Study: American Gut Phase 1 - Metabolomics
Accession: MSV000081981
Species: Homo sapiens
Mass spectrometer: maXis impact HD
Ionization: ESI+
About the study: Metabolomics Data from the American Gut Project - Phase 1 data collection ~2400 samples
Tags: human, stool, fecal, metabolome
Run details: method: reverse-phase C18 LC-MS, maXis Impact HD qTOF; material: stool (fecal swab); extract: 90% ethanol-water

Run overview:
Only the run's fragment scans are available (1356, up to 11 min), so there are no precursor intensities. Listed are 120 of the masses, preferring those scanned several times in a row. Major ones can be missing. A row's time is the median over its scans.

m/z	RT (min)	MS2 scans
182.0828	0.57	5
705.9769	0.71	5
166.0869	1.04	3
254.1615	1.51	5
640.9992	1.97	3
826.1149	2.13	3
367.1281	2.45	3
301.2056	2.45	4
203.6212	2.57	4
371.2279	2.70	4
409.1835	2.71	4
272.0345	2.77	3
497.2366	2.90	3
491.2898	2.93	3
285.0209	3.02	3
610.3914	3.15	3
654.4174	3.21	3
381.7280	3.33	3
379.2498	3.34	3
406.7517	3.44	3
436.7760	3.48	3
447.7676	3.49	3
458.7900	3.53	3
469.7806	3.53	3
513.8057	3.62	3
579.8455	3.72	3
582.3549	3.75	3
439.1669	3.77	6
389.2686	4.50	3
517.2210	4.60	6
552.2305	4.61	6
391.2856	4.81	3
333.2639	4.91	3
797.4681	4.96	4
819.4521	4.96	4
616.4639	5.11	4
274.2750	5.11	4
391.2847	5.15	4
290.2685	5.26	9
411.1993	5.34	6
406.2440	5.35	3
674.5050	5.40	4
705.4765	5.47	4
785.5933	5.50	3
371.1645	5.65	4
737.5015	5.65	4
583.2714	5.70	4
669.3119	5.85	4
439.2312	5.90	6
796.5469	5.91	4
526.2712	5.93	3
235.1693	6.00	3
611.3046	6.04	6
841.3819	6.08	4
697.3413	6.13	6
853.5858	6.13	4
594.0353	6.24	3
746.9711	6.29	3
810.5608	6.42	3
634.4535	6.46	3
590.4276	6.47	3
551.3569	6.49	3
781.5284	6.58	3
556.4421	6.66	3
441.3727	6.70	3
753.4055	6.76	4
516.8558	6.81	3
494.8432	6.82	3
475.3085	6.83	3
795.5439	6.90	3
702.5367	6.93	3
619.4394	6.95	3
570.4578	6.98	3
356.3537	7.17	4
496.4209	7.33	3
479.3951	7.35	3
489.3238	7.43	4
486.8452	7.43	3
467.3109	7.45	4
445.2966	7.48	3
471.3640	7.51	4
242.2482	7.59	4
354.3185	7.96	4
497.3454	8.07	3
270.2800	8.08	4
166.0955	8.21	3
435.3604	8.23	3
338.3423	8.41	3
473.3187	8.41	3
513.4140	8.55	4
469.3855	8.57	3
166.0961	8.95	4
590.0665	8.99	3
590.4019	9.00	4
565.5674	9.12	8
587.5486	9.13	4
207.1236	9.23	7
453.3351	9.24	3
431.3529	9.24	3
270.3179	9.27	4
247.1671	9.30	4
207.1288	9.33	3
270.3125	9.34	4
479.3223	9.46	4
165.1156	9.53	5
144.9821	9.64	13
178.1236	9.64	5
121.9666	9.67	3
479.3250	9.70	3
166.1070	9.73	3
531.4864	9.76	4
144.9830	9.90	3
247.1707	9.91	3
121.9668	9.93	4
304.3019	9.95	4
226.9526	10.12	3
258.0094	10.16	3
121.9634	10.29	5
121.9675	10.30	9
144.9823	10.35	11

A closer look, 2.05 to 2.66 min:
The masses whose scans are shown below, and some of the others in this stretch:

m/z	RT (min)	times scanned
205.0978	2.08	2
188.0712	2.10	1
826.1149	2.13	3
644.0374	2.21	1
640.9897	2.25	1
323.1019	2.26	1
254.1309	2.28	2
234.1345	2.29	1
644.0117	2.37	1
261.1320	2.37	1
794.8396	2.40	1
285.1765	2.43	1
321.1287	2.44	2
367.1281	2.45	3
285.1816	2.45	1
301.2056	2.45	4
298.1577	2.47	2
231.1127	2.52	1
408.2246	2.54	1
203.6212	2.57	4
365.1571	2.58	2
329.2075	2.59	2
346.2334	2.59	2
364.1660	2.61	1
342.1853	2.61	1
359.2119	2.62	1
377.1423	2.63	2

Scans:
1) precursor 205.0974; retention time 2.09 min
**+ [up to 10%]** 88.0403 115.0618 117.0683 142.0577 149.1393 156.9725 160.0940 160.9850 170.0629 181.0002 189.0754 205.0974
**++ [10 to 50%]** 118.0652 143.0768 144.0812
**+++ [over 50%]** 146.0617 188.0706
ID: [M+H]+ of C11H12N2O2, probably Tryptophan, NC(Cc1c[nH]c2ccccc12)C(=O)O. This scan alone may not settle the call.
Structure candidates for C11H12N2O2 [M+H]+, most likely first:
Tryptophan, NC(Cc1c[nH]c2ccccc12)C(=O)O: 87%
not listed: 13%
Fragment ions:
m/z 205.0974 C11H13N2O2+ precursor
m/z 188.0706 C11H10NO2+ loss of NH3
m/z 144.0812 C10H10N+ loss of CH3NO2
m/z 118.0652 C8H8N+ (*c1c[nH]c2ccccc12)

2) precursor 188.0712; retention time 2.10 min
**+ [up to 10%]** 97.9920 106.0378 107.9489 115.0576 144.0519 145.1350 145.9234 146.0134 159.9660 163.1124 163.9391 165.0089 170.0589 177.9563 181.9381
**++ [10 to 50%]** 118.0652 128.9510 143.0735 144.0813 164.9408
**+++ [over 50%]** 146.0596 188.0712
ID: Elutes with scan 1, and together they fit one molecule, C11H12N2O2, as [M+H]+ there and [M+H-NH3]+ here. So this ion is probably C11H10NO2+.
Fragment ions:
m/z 188.0712 C11H10NO2+ precursor
m/z 170.0589 C11H8NO+ loss of H2O
m/z 146.0596 C9H8NO+ loss of C2H2O
m/z 144.0813 C10H10N+ loss of CO2
m/z 143.0735 C10H9N+•
m/z 118.0652 C8H8N+ loss of C3H2O2

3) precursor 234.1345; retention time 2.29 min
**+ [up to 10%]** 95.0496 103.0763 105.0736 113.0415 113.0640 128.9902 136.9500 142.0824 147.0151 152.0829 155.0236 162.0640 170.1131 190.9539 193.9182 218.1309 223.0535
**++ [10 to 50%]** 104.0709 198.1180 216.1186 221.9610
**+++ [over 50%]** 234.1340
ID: Ion C10H20NO5+, likely [M+H]+ of C10H19NO5; structure open.

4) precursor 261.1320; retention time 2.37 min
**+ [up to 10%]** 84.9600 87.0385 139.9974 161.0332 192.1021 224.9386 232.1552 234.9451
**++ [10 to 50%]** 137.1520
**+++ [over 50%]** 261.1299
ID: Tentative composition C10H22NaO6+. This ion alone may not settle the call.

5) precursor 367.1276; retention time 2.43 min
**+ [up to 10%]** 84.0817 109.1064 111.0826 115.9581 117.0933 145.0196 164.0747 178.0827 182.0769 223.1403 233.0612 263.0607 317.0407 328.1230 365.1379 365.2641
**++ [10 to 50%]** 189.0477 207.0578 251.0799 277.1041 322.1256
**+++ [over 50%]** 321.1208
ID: Tentative composition C20H19N2O5+. This scan alone may not settle the call.
Fragment ions:
m/z 321.1208 C19H17N2O3+ loss of CH2O2
m/z 251.0799 C15H11N2O2+ loss of C5H8O3

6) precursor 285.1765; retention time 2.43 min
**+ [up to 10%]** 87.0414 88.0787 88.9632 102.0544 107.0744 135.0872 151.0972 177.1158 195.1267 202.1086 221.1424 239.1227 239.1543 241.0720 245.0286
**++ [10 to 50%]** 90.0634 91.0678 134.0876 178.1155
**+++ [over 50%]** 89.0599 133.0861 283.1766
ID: Small ions: 102.0544 C4H8NO2+.

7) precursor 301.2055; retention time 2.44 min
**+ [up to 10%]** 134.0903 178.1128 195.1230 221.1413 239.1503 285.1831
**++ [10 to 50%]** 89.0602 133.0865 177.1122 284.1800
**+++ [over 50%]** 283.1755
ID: Small ions: 89.0602 C4H9O2+. Possible markers: 89.0602 (polyethylene glycol unit).

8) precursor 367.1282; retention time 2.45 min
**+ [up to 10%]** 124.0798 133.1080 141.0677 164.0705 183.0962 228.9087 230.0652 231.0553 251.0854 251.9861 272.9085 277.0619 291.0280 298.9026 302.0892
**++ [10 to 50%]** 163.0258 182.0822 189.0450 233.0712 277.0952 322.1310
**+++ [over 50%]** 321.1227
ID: Tentative composition C20H19N2O5+.
Fragment ions:
m/z 322.1310 C19H18N2O3+•
m/z 321.1227 C19H17N2O3+ loss of CH2O2
m/z 277.0952 C17H13N2O2+ loss of C3H6O3
m/z 277.0619 C16H9N2O3+ loss of C4H10O2
m/z 233.0712 C15H9N2O+ loss of C5H10O4
m/z 164.0705 C9H10NO2+
m/z 163.0258 C8H5NO3+•

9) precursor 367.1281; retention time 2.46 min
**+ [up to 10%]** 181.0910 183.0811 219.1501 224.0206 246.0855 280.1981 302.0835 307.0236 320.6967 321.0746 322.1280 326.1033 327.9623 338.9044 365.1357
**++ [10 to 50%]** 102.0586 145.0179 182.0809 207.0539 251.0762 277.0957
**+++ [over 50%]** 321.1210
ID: Tentative composition C20H19N2O5+.
Fragment ions:
m/z 326.1033 C18H16NO5+ loss of C2H3N
m/z 321.1210 C19H17N2O3+ loss of CH2O2
m/z 321.0746 C19H13O5+ loss of CH6N2
m/z 277.0957 C17H13N2O2+ loss of C3H6O3
m/z 207.0539 C13H7N2O+ loss of C7H12O4
m/z 183.0811 C13H11O+ loss of C7H8N2O4
m/z 182.0809 C9H12NO3+ loss of C11H7NO2

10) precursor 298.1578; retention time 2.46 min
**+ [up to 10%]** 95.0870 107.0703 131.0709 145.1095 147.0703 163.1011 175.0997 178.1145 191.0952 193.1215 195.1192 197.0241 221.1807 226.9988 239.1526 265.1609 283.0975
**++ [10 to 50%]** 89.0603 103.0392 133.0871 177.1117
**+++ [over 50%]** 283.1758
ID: Small ions: 89.0603 C4H9O2+. Possible markers: 89.0603 (polyethylene glycol unit).

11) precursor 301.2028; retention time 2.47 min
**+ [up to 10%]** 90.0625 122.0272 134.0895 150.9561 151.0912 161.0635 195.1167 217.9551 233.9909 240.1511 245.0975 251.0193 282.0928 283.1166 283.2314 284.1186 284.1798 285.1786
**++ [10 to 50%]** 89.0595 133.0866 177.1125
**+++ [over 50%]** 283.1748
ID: Small ions: 89.0595 C4H9O2+. Possible markers: 89.0595 (polyethylene glycol unit).

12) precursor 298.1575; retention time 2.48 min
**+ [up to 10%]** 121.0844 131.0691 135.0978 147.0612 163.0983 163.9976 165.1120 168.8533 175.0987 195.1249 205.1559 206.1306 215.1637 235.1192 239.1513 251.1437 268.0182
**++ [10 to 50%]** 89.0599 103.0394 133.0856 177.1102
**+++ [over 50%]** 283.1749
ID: Small ions: 89.0599 C4H9O2+. Possible markers: 89.0599 (polyethylene glycol unit).

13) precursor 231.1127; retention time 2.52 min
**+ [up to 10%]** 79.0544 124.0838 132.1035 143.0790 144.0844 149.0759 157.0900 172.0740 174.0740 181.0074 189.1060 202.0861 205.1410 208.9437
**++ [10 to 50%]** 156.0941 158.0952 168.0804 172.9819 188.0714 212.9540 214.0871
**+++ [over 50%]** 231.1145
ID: Neutral losses: NH3 to 214.0871. Formula candidates: C13H15N2O2+, score 0.97. The first would be C13H14N2O2 as [M+H]+. Under C13H15N2O2+: assigned product ions: 214.0871 C13H12NO2+, 202.0861 C12H12NO2+, 188.0714 C11H10NO2+, 168.0804 C12H10N+, 158.0952 C11H12N+, 79.0544 C6H7+. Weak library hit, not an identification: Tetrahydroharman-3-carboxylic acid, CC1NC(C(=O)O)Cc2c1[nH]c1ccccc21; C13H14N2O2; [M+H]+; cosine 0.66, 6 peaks.

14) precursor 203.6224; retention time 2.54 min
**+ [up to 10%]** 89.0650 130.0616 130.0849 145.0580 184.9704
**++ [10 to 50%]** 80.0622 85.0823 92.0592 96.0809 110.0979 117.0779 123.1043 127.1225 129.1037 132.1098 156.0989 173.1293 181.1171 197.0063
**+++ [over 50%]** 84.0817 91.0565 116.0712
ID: No annotation.

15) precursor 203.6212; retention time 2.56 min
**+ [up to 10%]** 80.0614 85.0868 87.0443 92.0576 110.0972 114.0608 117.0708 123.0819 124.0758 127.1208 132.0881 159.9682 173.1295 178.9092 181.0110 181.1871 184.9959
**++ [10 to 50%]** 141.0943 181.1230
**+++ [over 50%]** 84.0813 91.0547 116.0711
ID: Unassigned.

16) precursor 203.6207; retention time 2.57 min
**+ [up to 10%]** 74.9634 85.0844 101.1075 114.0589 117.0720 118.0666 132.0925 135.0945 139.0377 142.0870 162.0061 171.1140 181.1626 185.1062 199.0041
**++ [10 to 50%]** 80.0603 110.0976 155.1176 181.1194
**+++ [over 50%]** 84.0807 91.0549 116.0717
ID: Unknown.

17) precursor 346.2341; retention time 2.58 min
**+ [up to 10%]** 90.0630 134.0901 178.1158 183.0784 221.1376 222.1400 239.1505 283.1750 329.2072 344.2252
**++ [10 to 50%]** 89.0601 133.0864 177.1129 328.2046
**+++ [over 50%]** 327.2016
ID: Small ions: 89.0601 C4H9O2+. Possible markers: 89.0601 (polyethylene glycol unit).

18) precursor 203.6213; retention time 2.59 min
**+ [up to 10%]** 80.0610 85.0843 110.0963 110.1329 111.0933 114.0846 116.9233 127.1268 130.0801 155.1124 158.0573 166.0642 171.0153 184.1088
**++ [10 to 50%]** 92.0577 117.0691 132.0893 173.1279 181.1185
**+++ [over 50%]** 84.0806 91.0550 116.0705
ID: Not annotated.

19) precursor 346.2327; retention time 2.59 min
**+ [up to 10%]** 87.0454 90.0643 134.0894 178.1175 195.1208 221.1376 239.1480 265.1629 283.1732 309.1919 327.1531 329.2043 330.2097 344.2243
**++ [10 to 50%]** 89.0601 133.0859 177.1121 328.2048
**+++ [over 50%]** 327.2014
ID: Small ions: 89.0601 C4H9O2+. Possible markers: 89.0601 (polyethylene glycol unit).

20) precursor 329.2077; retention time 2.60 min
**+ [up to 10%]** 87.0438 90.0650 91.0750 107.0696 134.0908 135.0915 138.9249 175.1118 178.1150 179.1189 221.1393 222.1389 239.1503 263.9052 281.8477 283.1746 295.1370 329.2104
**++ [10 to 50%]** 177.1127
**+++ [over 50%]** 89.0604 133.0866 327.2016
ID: Small ions: 89.0604 C4H9O2+. Possible markers: 89.0604 (polyethylene glycol unit).

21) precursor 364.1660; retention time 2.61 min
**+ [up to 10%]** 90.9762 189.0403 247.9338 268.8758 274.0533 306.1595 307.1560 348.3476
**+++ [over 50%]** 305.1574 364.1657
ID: Tentative composition C21H22N3O3+. This scan alone may not settle the call.

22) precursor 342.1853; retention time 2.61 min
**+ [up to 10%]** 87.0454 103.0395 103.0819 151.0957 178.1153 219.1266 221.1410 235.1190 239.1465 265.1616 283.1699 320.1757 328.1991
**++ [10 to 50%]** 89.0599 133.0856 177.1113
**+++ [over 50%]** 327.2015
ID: Likely magnesium adduct ion: MgC18H28N3S+.

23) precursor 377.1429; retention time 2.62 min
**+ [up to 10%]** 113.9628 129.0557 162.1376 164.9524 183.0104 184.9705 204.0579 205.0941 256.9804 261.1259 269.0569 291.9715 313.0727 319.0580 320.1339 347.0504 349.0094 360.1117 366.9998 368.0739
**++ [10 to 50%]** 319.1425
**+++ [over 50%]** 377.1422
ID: Composition C17H21N4O6+; not identified further. This scan alone may not settle the call.

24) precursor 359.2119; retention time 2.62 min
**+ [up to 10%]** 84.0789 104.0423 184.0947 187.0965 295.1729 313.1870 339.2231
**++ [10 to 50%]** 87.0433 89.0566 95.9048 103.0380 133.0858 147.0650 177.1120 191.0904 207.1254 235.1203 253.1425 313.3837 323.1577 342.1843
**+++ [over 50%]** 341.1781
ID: Likely magnesium adduct ion: MgC17H35O4S+.

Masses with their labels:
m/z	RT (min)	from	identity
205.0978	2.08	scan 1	likely Tryptophan, C11H12N2O2 [M+H]+
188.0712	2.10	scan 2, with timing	probably [M+H-NH3]+ of the molecule that gives 205.0978 (likely Tryptophan)
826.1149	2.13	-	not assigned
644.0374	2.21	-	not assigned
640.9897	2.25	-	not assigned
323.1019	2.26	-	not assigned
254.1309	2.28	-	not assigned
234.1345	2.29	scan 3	probably C10H19NO5 [M+H]+
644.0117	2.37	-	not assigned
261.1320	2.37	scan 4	tentatively C10H22NaO6+
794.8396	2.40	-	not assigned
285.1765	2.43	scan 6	not assigned
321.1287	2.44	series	likely an ethoxylated polymer, in a series 44.026 Da apart in neutral mass
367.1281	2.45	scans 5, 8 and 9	tentatively C20H19N2O5+
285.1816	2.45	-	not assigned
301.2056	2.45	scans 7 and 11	not assigned
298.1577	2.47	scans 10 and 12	not assigned
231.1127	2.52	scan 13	not assigned
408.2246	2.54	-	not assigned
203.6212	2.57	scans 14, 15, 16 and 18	not assigned
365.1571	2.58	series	likely an ethoxylated polymer, in a series 44.026 Da apart in neutral mass
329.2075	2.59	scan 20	not assigned
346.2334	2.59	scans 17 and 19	not assigned
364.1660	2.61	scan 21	tentatively C21H22N3O3+
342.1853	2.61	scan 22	probably a magnesium adduct ion
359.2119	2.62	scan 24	probably a magnesium adduct ion
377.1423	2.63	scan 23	probably C17H21N4O6+

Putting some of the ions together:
- At 2.08 min, 2 masses probably come from one molecule, likely Tryptophan (C11H12N2O2): 205.0978 [M+H]+ and 188.0712 [M+H-NH3]+.